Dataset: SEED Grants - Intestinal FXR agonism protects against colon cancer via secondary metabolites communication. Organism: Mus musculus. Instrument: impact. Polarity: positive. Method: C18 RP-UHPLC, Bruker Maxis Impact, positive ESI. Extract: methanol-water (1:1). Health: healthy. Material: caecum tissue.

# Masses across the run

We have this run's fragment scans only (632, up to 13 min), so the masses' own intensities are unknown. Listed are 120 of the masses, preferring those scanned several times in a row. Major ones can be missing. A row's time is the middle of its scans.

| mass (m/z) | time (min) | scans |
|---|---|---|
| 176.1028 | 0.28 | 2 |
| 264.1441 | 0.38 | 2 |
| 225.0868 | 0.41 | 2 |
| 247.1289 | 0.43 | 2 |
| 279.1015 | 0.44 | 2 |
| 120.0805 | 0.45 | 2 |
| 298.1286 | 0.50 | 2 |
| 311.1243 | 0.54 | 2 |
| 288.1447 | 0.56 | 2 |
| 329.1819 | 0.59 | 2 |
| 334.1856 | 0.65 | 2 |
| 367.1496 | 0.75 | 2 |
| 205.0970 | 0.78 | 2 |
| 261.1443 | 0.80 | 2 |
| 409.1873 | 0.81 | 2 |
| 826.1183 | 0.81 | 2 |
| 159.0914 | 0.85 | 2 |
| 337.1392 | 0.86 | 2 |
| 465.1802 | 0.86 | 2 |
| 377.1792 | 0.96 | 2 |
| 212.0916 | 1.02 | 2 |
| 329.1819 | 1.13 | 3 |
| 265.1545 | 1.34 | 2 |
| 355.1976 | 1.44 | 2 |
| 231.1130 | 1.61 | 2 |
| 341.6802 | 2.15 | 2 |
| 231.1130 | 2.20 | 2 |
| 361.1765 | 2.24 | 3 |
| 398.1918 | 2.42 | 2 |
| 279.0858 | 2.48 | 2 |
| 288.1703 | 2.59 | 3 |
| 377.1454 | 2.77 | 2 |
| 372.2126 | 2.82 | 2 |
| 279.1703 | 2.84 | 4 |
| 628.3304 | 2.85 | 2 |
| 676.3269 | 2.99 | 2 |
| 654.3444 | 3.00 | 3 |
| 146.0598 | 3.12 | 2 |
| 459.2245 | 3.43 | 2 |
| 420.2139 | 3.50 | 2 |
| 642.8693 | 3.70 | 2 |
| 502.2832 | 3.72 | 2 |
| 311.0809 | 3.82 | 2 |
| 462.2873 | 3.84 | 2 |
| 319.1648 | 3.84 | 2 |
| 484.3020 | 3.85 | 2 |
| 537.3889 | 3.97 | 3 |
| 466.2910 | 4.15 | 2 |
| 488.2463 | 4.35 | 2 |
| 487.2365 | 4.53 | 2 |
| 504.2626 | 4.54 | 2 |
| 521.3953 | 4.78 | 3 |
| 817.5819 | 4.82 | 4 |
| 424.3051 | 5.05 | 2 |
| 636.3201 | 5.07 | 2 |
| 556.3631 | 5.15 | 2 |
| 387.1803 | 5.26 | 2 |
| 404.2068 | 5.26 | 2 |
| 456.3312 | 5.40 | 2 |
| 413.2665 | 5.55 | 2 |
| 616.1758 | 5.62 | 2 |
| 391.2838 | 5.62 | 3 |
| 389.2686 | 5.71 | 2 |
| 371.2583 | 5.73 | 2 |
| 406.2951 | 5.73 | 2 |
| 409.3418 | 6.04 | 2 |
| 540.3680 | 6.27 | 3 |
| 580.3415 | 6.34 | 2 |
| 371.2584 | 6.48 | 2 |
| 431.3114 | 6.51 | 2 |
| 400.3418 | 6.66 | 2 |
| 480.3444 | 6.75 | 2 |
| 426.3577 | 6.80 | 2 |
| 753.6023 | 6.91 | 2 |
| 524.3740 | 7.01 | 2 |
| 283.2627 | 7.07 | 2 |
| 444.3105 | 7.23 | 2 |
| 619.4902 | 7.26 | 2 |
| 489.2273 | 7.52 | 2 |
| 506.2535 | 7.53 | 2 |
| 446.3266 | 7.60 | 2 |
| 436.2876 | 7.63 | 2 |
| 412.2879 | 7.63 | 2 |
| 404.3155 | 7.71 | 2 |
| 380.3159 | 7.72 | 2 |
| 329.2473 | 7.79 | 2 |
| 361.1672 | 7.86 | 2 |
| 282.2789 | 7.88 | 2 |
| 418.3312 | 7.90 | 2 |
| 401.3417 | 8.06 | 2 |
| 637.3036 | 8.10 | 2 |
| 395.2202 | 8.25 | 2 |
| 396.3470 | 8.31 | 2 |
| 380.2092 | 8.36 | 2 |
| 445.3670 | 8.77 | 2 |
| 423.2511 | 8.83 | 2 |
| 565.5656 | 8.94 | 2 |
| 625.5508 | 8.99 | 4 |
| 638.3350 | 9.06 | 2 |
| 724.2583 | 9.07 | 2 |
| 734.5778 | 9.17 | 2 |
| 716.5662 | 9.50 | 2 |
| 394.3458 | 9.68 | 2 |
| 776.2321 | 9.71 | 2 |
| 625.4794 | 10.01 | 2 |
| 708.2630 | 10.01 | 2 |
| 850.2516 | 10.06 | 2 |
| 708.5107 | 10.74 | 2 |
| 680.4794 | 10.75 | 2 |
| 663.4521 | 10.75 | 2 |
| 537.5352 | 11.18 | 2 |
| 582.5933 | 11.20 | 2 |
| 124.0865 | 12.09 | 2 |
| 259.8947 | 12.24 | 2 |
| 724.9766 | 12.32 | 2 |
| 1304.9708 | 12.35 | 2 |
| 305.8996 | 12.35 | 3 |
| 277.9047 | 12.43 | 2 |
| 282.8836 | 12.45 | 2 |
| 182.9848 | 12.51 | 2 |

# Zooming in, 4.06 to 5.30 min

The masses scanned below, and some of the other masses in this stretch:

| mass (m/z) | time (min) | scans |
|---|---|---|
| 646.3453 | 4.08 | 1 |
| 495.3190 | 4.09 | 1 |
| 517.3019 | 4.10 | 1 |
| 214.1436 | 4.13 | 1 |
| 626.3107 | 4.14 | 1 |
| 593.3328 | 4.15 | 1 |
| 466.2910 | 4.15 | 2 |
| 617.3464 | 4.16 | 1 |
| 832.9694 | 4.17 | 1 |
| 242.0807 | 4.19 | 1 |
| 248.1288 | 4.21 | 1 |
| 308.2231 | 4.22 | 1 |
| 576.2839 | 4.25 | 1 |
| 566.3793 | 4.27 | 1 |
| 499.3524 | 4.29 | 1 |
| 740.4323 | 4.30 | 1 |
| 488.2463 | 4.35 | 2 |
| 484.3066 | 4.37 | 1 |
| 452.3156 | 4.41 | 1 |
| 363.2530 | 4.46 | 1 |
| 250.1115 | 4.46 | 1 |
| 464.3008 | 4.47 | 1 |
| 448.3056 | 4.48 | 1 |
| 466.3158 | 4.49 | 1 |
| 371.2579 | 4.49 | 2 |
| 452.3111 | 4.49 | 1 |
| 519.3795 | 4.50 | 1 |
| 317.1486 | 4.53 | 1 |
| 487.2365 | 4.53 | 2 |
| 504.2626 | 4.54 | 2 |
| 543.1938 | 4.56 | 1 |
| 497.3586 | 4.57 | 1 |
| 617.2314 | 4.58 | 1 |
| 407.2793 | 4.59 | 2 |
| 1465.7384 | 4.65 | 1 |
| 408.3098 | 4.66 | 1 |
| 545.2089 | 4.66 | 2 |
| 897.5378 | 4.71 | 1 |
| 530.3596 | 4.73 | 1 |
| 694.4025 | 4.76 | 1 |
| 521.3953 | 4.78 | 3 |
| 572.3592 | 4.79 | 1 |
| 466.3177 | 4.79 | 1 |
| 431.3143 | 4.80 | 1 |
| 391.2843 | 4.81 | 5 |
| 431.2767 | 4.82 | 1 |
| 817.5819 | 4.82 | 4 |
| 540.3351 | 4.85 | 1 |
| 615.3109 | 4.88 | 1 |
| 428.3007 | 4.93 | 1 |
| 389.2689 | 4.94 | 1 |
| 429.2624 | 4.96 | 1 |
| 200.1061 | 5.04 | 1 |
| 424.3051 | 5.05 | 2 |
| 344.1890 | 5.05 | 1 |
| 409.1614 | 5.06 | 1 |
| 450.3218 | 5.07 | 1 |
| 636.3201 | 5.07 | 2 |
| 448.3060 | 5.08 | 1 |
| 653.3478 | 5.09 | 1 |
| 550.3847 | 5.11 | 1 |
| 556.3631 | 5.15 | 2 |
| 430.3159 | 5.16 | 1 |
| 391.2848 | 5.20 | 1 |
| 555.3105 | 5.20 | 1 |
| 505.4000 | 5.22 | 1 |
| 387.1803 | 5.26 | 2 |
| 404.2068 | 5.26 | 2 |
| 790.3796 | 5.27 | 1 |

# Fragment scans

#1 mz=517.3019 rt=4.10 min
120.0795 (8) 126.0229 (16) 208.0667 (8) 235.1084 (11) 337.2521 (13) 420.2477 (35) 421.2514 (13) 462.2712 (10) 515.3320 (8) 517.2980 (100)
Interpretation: Formula: undetermined. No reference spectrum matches.

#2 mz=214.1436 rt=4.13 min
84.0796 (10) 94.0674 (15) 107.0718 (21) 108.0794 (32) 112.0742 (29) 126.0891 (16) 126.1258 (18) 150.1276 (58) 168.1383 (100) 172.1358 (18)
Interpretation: Ion formula probably C11H20NO3+. The call may need more than this one scan. Estimated probability 0.76.
Candidates for C11H19NO3 [M+H]+, with the chance of each: 4-methyl-2-[[(Z)-4-oxopent-2-en-2-yl]amino]pentanoic acid, CC(=O)C=C(C)NC(CC(C)C)C(=O)O 0.38; 2-acetamido-3-propylhex-2-enoic acid, CCCC(CCC)=C(NC(C)=O)C(=O)O 0.04; N-methyl-N-[(3R)-5-methyl-2-oxohexan-3-yl]-2-oxopropanamide, CC(=O)C(=O)N(C)C(CC(C)C)C(C)=O 0.03; other 0.55
Peak formulas, by exact mass: 107.0718 = C7H9N+•; 150.1276 = C10H16N+ (CH2O2 + H2O lost); 168.1383 = C10H18NO+ (CH2O2 lost)

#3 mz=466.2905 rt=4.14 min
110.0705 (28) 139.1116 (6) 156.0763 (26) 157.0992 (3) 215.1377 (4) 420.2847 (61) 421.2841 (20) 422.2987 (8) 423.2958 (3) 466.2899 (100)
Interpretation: Ion formula probably C24H40N3O6+. Estimated probability 0.69.
Peak formulas, by exact mass: 110.0705 = C5H8N3+; 139.1116 = C9H15O+; 156.0763 = C6H10N3O2+; 420.2847 = C23H38N3O4+ (CH2O2 lost); 422.2987 = C23H40N3O4+ (CO2 lost); 466.2899 = C24H40N3O6+ (precursor)

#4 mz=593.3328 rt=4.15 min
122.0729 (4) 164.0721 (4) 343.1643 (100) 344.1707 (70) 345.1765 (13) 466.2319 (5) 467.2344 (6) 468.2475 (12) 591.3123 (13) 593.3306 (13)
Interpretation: Ion C33H45N4O6+, likely [M+H]+ of C33H44N4O6; structure open. Estimated probability 0.84.
Candidates for C33H44N4O6 [M+H]+, with the chance of each: CCC1=C(C)C(=O)NC1CC1=NC(=Cc2[nH]c(CC3NC(=O)C(CC)C3C)c(C)c2CCC(=O)O)C(CCC(=O)O)=C1C (in silico) 0.12; CCC=C(C)C(Cc1[nH]c(C=C2N=C(CC3NC(=O)C(C)=C3CC)C(C)=C2CCC(=O)O)c(CCC(=O)O)c1C)NC=O 0.04; other 0.84
Peak formulas, by exact mass: 343.1643 = C19H23N2O4+; 466.2319 = C26H32N3O5+ (C7H13NO lost); 468.2475 = C26H34N3O5+ (C7H11NO lost); 593.3306 = C33H45N4O6+ (precursor)

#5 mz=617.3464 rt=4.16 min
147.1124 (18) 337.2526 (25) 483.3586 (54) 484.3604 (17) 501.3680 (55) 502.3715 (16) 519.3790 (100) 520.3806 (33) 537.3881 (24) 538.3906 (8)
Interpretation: Ion C30H53N2O9S+, likely [M+H]+ of C30H52N2O9S; structure open. Estimated probability 0.99.
Candidates for C30H52N2O9S [M+H]+, with the chance of each: CC(CCC(=O)NC(CCCCN)C(=O)O)C1CCC2C3C(O)CC4CC(OS(=O)(=O)O)CCC4(C)C3CC(O)C12C (in silico) 0.11; other 0.89
Peak formulas, by exact mass: 147.1124 = C6H15N2O2+; 483.3586 = C27H51N2O3S+ (C3H2O6 lost); 519.3790 = C30H51N2O5+ (H2O4S lost); 537.3881 = C30H53N2O6+ (SO3 lost)

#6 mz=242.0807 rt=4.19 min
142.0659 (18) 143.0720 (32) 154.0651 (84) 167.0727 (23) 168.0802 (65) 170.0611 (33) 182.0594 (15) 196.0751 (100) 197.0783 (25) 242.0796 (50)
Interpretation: Ion C14H12NO3+, likely [M+H]+ of C14H11NO3; structure open. Estimated probability 0.85.
Peak formulas, by exact mass: 142.0659 = C10H8N+ (C4H4O3 lost); 143.0720 = C10H9N+•; 154.0651 = C11H8N+ (C3H4O3 lost); 167.0727 = C12H9N+•; 168.0802 = C12H10N+ (C2H2O3 lost); 182.0594 = C12H8NO+ (C2H4O2 lost); 196.0751 = C13H10NO+ (CH2O2 lost); 242.0796 = C14H12NO3+ (precursor)

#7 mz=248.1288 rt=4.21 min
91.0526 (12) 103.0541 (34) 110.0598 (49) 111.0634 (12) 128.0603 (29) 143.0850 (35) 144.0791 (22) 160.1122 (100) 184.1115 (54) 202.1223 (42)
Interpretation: Ion C14H18NO3+, likely [M+H]+ of C14H17NO3; structure open. Estimated probability 0.93. Likely class: Carboxylic acids and derivatives.
Candidates for C14H17NO3 [M+H]+, with the chance of each: 2-(4-oxopent-2-en-2-ylamino)-3-phenylpropanoic acid, CC(=O)C=C(C)NC(Cc1ccccc1)C(=O)O 0.45; other 0.55
Peak formulas, by exact mass: 103.0541 = C8H7+ (C6H11NO3 lost); 110.0598 = C6H8NO+ (C8H10O2 lost); 143.0850 = C11H11+ (C3H7NO3 lost); 160.1122 = C11H14N+ (C3H4O3 lost); 184.1115 = C13H14N+ (CH2O2 + H2O lost); 202.1223 = C13H16NO+ (CH2O2 lost)

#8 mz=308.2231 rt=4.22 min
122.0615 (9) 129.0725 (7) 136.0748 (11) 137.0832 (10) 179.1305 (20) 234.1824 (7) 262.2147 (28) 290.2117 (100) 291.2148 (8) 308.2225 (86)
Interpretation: Composition C18H30NO3+; not identified further. A better scan would help confirm this. Estimated probability 0.97.
Candidates for C18H29NO3 [M+H]+, with the chance of each: O=C(O)CC1(CN2CC3(CCCCC3)CC2=O)CCCCC1 0.14; other 0.86
Peak formulas, by exact mass: 136.0748 = C8H10NO+ (C10H20O2 lost); 179.1305 = C11H17NO+•; 290.2117 = C18H28NO2+ (H2O lost); 308.2225 = C18H30NO3+ (precursor)

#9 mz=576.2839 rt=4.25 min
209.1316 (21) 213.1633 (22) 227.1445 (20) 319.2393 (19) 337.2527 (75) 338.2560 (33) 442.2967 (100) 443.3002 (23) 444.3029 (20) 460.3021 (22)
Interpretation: Composition C27H46NO10S+; not identified further. Estimated probability 0.99. Likely class: Steroids and steroid derivatives.
Peak formulas, by exact mass: 209.1316 = C16H17+; 213.1633 = C16H21+; 337.2527 = C24H33O+; 442.2967 = C24H44NO4S+ (C3H2O6 lost)

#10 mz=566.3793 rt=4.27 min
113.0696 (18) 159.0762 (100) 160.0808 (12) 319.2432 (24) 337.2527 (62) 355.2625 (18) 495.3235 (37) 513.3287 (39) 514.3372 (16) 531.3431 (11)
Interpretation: Composition C30H52N3O7+; not identified further. A better scan would help confirm this.

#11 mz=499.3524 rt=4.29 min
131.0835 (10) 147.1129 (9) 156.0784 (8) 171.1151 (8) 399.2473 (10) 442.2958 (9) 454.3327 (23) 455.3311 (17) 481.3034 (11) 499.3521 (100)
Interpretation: By mass alone: 147.1129 C6H15N2O2+. Formula: undetermined. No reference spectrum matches.

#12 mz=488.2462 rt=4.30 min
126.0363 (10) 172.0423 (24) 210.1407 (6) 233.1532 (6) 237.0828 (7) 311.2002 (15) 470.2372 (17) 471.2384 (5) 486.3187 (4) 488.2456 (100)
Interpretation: Formula: undetermined. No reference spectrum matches.

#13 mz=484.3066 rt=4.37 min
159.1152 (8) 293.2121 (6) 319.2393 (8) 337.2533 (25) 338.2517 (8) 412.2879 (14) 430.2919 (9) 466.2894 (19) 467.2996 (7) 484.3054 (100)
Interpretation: Composition C29H42NO5+; not identified further. A better scan would help confirm this.

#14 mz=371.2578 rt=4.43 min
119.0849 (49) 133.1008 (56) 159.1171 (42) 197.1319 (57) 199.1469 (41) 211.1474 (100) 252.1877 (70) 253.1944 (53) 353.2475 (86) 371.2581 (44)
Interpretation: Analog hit: a known compound | CC(CCC(=O)O)C1C(O)CC2C3C(O)CC4CC(O)CCC4(C)C3CCC21C | [M+H-2H2O]+ | delta -2.0157 | -H2. That gives C24H35O3+. The scaffold is a hypothesis.
Peak formulas, by exact mass: 119.0849 = C9H11+; 133.1008 = C10H13+; 159.1171 = C12H15+; 197.1319 = C15H17+ (C9H18O3 lost); 199.1469 = C15H19+ (C9H16O3 lost); 211.1474 = C16H19+ (C8H16O3 lost); 252.1877 = C19H24+•; 253.1944 = C19H25+ (C5H10O3 lost); 353.2475 = C24H33O2+ (H2O lost); 371.2581 = C24H35O3+ (precursor)

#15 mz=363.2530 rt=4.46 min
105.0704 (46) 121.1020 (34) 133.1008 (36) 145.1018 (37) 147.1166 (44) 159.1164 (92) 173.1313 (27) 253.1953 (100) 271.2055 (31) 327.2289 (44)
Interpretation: Composition C22H35O4+; not identified further. Another ion of the same compound would help confirm this. Estimated probability 0.97.
Peak formulas, by exact mass: 105.0704 = C8H9+; 133.1008 = C10H13+; 145.1018 = C11H13+; 147.1166 = C11H15+; 159.1164 = C12H15+; 173.1313 = C13H17+ (C9H18O4 lost); 253.1953 = C19H25+; 271.2055 = C19H27O+ (C3H8O3 lost)

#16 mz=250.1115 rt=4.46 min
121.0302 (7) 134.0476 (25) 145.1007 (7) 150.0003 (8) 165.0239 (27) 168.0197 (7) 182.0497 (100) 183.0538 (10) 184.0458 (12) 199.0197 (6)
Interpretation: Ion formula probably C11H16N5S+. A better scan would help confirm this. Estimated probability 0.70.
Candidates for C11H15N5S [M+H]+, with the chance of each: N-(3-methylbut-2-enyl)-2-methylsulfanyl-7H-purin-6-amine, CSc1nc(NCC=C(C)C)c2[nH]cnc2n1 0.26; other 0.74
Peak formulas, by exact mass: 182.0497 = C6H8N5S+ (C5H8 lost)

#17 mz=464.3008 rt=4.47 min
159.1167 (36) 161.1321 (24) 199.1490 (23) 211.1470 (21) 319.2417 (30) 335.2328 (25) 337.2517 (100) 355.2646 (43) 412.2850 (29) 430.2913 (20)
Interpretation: Composition C26H42NO6+; not identified further. Estimated probability 0.98.
Peak formulas, by exact mass: 159.1167 = C12H15+; 161.1321 = C12H17+; 211.1470 = C16H19+; 319.2417 = C24H31+; 337.2517 = C24H33O+

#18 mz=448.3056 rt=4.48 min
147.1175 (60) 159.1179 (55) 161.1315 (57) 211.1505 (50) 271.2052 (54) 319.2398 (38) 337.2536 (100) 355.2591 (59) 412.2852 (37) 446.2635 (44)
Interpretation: Composition C26H42NO5+; not identified further.

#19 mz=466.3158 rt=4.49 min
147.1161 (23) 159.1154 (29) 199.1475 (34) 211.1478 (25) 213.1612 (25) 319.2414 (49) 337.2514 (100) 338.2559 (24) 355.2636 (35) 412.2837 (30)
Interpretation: Tentative: glycohyocholic acid (C26H43NO6, [M+H]+), C(CC(C)C1CCC2C3C(O)C(O)C4CC(O)CCC4(C)C3CCC12C)C(=O)NCC(=O)O, or a close isomer. Belongs to Steroids and steroid derivatives.
Peak formulas, by exact mass: 147.1161 = C11H15+; 199.1475 = C15H19+; 211.1478 = C16H19+; 319.2414 = C24H31+; 337.2514 = C24H33O+; 355.2636 = C24H35O2+; 412.2837 = C26H38NO3+ (3 H2O lost)

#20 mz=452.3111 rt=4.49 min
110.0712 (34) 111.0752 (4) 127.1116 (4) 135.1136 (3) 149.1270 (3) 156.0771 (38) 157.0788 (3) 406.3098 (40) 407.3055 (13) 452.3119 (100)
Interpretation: Ion C24H42N3O5+, likely [M+H]+ of C24H41N3O5; structure open. A better scan would help confirm this. Estimated probability 0.83.
Candidates for C24H41N3O5 [M+H]+, with the chance of each: O=C(O)CCCCCCCCCCCCCCCCC(=O)NC(Cc1cnc[nH]1)C(=O)O (in silico) 0.17; other 0.83
Peak formulas, by exact mass: 110.0712 = C5H8N3+; 127.1116 = C8H15O+; 135.1136 = C5H15N2O2+; 156.0771 = C6H10N3O2+; 452.3119 = C24H42N3O5+ (precursor)

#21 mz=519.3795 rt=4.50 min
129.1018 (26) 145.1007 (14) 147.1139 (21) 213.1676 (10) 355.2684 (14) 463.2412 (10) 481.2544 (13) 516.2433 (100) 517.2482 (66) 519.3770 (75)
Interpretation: Composition C30H51N2O5+; not identified further. A better scan would help confirm this.

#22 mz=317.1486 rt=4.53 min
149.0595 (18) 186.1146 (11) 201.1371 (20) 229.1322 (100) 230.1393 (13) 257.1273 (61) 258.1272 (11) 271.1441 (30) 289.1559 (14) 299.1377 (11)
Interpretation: Ion C17H21N2O4+, likely [M+H]+ of C17H20N2O4; structure open. Estimated probability 0.80.
Candidates for C17H20N2O4 [M+H]+, with the chance of each: CN1CC(=O)N(c2ccc(C(CC(=O)O)C3CC3)cc2)CC1=O 0.04; CN1CC(=O)N(c2cccc(C(CC(=O)O)C3CC3)c2)CC1=O 0.04; CN1C(=O)CN(c2cccc(C(CC(=O)O)C3CC3)c2)CC1=O 0.03; other 0.89
Peak formulas, by exact mass: 149.0595 = C9H9O2+ (C8H12N2O2 lost); 186.1146 = C12H14N2+•; 229.1322 = C14H17N2O+ (C3H4O3 lost); 257.1273 = C15H17N2O2+ (C2H4O2 lost); 271.1441 = C16H19N2O2+ (CH2O2 lost); 299.1377 = C17H19N2O3+ (H2O lost)

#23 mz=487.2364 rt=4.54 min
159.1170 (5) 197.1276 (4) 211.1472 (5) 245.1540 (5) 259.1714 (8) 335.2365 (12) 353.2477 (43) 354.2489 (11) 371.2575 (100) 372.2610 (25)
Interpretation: Ion formula probably C24H39O8S+. A better scan would help confirm this. Some main peaks are unassigned, so the spectrum may be mixed.

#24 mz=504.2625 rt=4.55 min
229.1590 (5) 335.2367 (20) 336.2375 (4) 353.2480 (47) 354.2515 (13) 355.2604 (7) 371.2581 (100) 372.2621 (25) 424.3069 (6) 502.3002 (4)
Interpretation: Ion C24H42NO8S+, likely [M+NH4]+ of C24H38O8S; structure open.

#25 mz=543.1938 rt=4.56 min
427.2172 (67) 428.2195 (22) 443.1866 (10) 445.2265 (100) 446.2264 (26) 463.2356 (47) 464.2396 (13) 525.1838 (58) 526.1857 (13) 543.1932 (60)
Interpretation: Mass differences fit H2O to 525.1838, SO3 to 463.2356. Tentative formulas, best first: C23H35N4O7S2+, score 0.14. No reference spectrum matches.

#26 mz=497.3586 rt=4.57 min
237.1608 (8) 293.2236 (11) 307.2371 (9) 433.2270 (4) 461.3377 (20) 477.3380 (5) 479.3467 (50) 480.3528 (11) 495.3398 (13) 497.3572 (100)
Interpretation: Ion formula probably C27H49N2O6+. A better scan would help confirm this. Estimated probability 0.75.
Peak formulas, by exact mass: 307.2371 = C18H31N2O2+ (C9H18O4 lost); 461.3377 = C27H45N2O4+ (2 H2O lost); 479.3467 = C27H47N2O5+ (H2O lost); 497.3572 = C27H49N2O6+ (precursor)

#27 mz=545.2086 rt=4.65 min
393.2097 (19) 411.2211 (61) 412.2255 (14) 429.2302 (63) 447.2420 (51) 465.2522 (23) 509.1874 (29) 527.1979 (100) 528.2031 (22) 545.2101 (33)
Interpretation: Mass differences fit H2O to 527.1979, 2 H2O to 509.1874, SO3 to 465.2522. Formula: undetermined. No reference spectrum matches.

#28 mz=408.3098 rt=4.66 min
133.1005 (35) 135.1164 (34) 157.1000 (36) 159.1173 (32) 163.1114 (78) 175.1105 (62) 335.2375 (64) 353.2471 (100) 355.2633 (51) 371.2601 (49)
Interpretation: Composition C24H42NO4+; not identified further. Another ion of the same compound would help confirm this. Estimated probability 0.93.
Peak formulas, by exact mass: 133.1005 = C10H13+; 135.1164 = C10H15+; 157.1000 = C12H13+; 159.1173 = C12H15+; 163.1114 = C11H15O+; 175.1105 = C12H15O+; 355.2633 = C24H35O2+ (2 H2O + NH3 lost)

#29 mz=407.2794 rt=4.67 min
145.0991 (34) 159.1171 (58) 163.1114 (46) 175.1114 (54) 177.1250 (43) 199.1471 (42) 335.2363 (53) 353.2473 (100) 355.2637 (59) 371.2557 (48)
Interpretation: Composition C24H39O5+; not identified further. Estimated probability 1.00. Likely class: Steroids and steroid derivatives.
Peak formulas, by exact mass: 159.1171 = C12H15+; 163.1114 = C11H15O+; 175.1114 = C12H15O+; 199.1471 = C15H19+; 335.2363 = C24H31O+; 353.2473 = C24H33O2+ (3 H2O lost)

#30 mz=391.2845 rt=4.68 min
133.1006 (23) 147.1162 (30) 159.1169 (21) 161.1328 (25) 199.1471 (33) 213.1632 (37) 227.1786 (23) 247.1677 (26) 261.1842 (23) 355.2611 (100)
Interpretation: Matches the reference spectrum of cholic acid. Formula C24H40O5, ion [M+H-H2O]+, structure CC(CCC(=O)O)C1CCC2C3C(O)CC4CC(O)CCC4(C)C3CC(O)C12C.
Peak formulas, by exact mass: 133.1006 = C10H13+; 147.1162 = C11H15+; 159.1169 = C12H15+; 161.1328 = C12H17+; 199.1471 = C15H19+ (C9H20O4 lost); 213.1632 = C16H21+ (C8H18O4 lost); 227.1786 = C17H23+ (C7H16O4 lost); 261.1842 = C17H25O2+ (C7H14O2 lost); 355.2611 = C24H35O2+ (2 H2O lost)

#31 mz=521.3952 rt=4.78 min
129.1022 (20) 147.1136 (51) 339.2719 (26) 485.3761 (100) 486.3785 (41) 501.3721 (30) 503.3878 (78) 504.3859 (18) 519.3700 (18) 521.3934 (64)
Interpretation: Composition C30H53N2O5+; not identified further.

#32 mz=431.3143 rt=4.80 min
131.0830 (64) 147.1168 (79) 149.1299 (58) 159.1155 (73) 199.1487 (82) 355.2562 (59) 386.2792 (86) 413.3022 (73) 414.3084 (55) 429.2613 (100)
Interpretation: Composition C27H43O4+; not identified further.

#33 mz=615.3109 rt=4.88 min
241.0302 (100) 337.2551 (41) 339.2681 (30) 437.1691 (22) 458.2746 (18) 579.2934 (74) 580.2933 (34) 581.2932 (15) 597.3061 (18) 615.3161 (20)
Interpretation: Ion C30H51N2O7S2+, likely [M+H]+ of C30H50N2O7S2; structure open. Estimated probability 0.84. Likely class: Steroids and steroid derivatives. A better scan would help confirm this.
Candidates for C30H50N2O7S2 [M+H]+, with the chance of each: CC(CCC(=O)NC(CSSCC(N)C(=O)O)C(=O)O)C1CCC2C3CCC4CC(O)CCC4(C)C3CC(O)C12C (in silico) 0.19; other 0.81
Peak formulas, by exact mass: 241.0302 = C6H13N2O4S2+; 337.2551 = C21H37OS+; 339.2681 = C24H35O+; 437.1691 = C22H31NO4S2+•; 458.2746 = C24H44NO3S2+ (C6H7NO4 lost); 579.2934 = C30H47N2O5S2+ (2 H2O lost); 615.3161 = C30H51N2O7S2+ (precursor)

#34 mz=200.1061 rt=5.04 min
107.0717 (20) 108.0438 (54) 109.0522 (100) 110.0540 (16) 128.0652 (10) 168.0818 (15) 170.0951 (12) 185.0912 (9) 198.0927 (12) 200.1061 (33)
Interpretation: Ion C13H14NO+, likely [M+H]+ of C13H13NO; structure open. A better scan would help confirm this. Estimated probability 0.92.
Peak formulas, by exact mass: 108.0438 = C6H6NO+ (C7H8 lost); 109.0522 = C6H7NO+•; 200.1061 = C13H14NO+ (precursor)

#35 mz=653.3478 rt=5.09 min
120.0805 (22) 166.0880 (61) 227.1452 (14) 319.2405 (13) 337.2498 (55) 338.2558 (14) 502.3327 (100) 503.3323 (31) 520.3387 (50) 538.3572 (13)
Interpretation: Ion formula probably C33H53N2O9S+. Another ion of the same compound would help confirm this. Estimated probability 0.53.
Peak formulas, by exact mass: 120.0805 = C8H10N+; 227.1452 = C13H23OS+; 337.2498 = C16H37N2O3S+; 502.3327 = C30H48NO3S+ (C3H5NO6 lost); 503.3323 = C25H47N2O8+ (C8H6OS lost); 520.3387 = C30H48O7+•; 538.3572 = C30H52NO5S+ (C3HNO4 lost)

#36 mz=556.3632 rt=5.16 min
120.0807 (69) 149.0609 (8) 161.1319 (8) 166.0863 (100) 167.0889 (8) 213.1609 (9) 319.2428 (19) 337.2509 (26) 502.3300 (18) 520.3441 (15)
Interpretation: Phe-CA, CC(CCC(=O)NC(Cc1ccccc1)C(=O)O)C1CCC2C3C(O)CC4CC(O)CCC4(C)C3CC(O)C12C or a close isomer (C33H49NO6, [M+H]+). Estimated probability 0.92. Likely class: Steroids and steroid derivatives.
Candidates for C33H49NO6 [M+H]+, with the chance of each: Phe-CA, CC(CCC(=O)NC(Cc1ccccc1)C(=O)O)C1CCC2C3C(O)CC4CC(O)CCC4(C)C3CC(O)C12C 0.10; Phe-gMCA, CC(CCC(=O)NC(Cc1ccccc1)C(=O)O)C1CCC2C3C(O)C(O)C4CC(O)CCC4(C)C3CCC12C (in silico) 0.03; other 0.87
Peak formulas, by exact mass: 120.0807 = C8H10N+; 161.1319 = C12H17+; 166.0863 = C9H12NO2+; 319.2428 = C24H31+; 337.2509 = C24H33O+; 502.3300 = C33H44NO3+ (3 H2O lost)

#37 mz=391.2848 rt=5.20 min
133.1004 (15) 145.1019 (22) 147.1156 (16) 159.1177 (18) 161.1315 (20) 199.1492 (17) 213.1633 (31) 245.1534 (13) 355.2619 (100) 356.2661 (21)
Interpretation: C24H40O5, seen as [M+H-H2O]+. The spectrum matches cholic acid, CC(CCC(=O)O)C1CCC2C3C(O)CC4CC(O)CCC4(C)C3CC(O)C12C (MSI level 2). The isomer 1,3,12-Trihydroxycholan-24-oic acid (CC(CCC(=O)O)C1CCC2C3CCC4CC(O)CC(O)C4(C)C3CC(O)C12C) fits about as well. Class: Lipids and lipid-like molecules > Steroids and steroid derivatives.
Peak formulas, by exact mass: 133.1004 = C10H13+; 145.1019 = C11H13+; 147.1156 = C11H15+; 161.1315 = C12H17+; 213.1633 = C16H21+ (C8H18O4 lost); 245.1534 = C16H21O2+ (C8H18O2 lost); 355.2619 = C24H35O2+ (2 H2O lost)

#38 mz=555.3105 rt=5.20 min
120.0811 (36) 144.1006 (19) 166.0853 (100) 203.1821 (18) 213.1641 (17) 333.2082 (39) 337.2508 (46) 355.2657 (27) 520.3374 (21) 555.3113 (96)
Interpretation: By mass alone: 120.0811 C8H10N+. Formula: undetermined. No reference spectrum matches.

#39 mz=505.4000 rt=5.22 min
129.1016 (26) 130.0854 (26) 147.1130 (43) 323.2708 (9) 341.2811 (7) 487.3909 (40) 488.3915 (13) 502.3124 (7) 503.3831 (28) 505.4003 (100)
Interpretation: Ion C30H53N2O4+, likely [M+H]+ of C30H52N2O4; structure open. Estimated probability 0.89.
Candidates for C30H52N2O4 [M+H]+, with the chance of each: N-epsilon-Lithocholyllysine, CC(CCC(=O)NCCCCC(N)C(=O)O)C1CCC2C3CCC4CC(O)CCC4(C)C3CCC12C 0.09; CC(CCC(=O)NC(CCCCN)C(=O)O)C1CCC2C3CCC4CC(O)CCC4(C)C3CCC12C (in silico) 0.07; CC(CCC(=O)NC(CCCCN)C(=O)O)C1CCC2C3C(O)CC4CCCCC4(C)C3CCC12C (in silico) 0.04; other 0.80
Peak formulas, by exact mass: 129.1016 = C6H13N2O+; 130.0854 = C6H12NO2+; 147.1130 = C6H15N2O2+; 487.3909 = C30H51N2O3+ (H2O lost); 505.4003 = C30H53N2O4+ (precursor)

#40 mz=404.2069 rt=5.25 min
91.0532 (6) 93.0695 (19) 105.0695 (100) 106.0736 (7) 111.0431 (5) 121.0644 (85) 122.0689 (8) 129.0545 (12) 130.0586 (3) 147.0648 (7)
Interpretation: Ion C22H30NO6+, likely [M+NH4]+ of C22H26O6; structure open. Estimated probability 0.94.
Candidates for C22H26O6 [M+NH4]+, with the chance of each: Cc1ccc(C2OC3COC(c4ccc(C)cc4)OC3C(C(O)CO)O2)cc1 0.47; Cc1ccc(C2OCC(C(O)C(O)C3COC(c4ccc(C)cc4)O3)O2)cc1 0.09; Cc1ccccc1C1OC2COC(c3ccccc3C)OC2C(C(O)CO)O1 0.04; Cc1ccc(C2OCC(C3OC(c4ccc(C)cc4)OC3C(O)CO)O2)cc1 0.03; other 0.37
Peak formulas, by exact mass: 91.0532 = C7H7+; 93.0695 = C7H9+; 105.0695 = C8H9+; 111.0431 = C6H7O2+; 121.0644 = C8H9O+; 129.0545 = C6H9O3+; 147.0648 = C6H11O4+

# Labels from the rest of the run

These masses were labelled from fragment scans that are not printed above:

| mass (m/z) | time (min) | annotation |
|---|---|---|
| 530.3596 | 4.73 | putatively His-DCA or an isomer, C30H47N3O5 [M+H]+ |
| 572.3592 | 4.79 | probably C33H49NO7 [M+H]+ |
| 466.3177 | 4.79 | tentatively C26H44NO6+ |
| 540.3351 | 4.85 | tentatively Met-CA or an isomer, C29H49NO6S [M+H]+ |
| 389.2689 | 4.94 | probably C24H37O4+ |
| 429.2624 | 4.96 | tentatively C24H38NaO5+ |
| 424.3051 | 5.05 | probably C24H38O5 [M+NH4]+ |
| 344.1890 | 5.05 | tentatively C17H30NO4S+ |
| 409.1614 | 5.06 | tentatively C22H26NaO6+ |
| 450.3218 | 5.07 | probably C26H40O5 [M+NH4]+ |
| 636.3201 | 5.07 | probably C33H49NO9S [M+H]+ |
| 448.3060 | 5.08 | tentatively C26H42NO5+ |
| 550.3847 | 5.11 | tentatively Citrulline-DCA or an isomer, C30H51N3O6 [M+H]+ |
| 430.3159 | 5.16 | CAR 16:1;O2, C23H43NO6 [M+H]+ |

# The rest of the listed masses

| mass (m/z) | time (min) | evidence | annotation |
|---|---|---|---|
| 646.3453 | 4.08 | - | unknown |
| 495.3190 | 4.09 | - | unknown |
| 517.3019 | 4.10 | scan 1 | unknown |
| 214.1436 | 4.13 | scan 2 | tentatively C11H20NO3+ |
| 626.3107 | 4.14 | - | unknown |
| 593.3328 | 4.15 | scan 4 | probably C33H44N4O6 [M+H]+ |
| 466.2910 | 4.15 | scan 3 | tentatively C24H40N3O6+ |
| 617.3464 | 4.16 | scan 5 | probably C30H52N2O9S [M+H]+ |
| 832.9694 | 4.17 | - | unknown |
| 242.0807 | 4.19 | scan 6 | probably C14H11NO3 [M+H]+ |
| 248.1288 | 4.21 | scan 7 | probably C14H17NO3 [M+H]+ |
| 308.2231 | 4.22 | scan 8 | probably C18H30NO3+ |
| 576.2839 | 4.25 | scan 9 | C27H46NO10S+ |
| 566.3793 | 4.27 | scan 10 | probably C30H52N3O7+ |
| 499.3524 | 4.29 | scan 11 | unknown |
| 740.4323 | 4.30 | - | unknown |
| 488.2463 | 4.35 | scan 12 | unknown |
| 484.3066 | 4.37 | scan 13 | probably C29H42NO5+ |
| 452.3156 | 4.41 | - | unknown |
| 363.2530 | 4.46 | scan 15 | probably C22H35O4+ |
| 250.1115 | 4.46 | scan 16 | tentatively C11H16N5S+ |
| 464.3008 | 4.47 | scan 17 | C26H42NO6+ |
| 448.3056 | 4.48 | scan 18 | probably C26H42NO5+ |
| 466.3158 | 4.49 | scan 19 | tentatively glycohyocholic acid or an isomer, C26H43NO6 [M+H]+ |
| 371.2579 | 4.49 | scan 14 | C24H35O3+ |
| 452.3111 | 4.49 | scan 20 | probably C24H41N3O5 [M+H]+ |
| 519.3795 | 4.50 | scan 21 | probably C30H51N2O5+ |
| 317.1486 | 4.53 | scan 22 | probably C17H20N2O4 [M+H]+ |
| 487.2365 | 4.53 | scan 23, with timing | probably [M+H]+ of the molecule that gives 504.2626 (C24H38O8S) |
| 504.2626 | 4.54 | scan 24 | probably C24H38O8S [M+NH4]+ |
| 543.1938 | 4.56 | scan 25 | unknown |
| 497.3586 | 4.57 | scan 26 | tentatively C27H49N2O6+ |
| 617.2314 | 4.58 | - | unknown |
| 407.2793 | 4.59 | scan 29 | C24H39O5+ |
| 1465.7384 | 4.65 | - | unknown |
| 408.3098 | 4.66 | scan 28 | probably C24H42NO4+ |
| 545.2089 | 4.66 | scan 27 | unknown |
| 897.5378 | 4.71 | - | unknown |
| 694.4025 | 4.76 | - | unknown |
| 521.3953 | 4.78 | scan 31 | probably C30H53N2O5+ |
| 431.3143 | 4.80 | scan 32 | probably C27H43O4+ |
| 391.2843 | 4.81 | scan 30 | putatively cholic acid, C24H40O5 [M+H-H2O]+ |
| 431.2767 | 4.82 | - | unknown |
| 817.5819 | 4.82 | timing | probably [2M+H]+ of the molecule that gives 391.2843 (putatively cholic acid) |
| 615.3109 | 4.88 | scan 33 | probably C30H50N2O7S2 [M+H]+ |
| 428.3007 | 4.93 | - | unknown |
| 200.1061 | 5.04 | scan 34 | probably C13H13NO [M+H]+ |
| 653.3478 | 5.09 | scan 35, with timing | probably [M+NH4]+ of the molecule that gives 636.3201 (C33H49NO9S) |
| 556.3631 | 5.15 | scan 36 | Phe-CA or an isomer, C33H49NO6 [M+H]+ |
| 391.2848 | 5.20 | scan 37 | putatively cholic acid or an isomer, C24H40O5 [M+H-H2O]+ |
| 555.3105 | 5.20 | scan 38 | unknown |
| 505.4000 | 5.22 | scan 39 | probably C30H52N2O4 [M+H]+ |
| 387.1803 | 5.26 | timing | probably [M+H]+ of the molecule that gives 404.2068 (C22H26O6) |
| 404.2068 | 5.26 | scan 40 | probably C22H26O6 [M+NH4]+ |
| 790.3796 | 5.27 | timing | probably [2M+NH4]+ of the molecule that gives 404.2068 (C22H26O6) |

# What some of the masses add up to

- At 4.54 min, 2 masses probably come from one molecule, C24H38O8S: 504.2626 [M+NH4]+ and 487.2365 [M+H]+.
- At 4.81 min, 2 masses probably come from one molecule, putatively cholic acid (C24H40O5): 391.2843 [M+H-H2O]+ and 817.5819 [2M+H]+.
- At 5.07 min, 2 masses probably come from one molecule, C33H49NO9S: 636.3201 [M+H]+ and 653.3478 [M+NH4]+.
- At 5.26 min, 3 masses probably come from one molecule, C22H26O6: 404.2068 [M+NH4]+, 387.1803 [M+H]+ and 790.3796 [2M+NH4]+.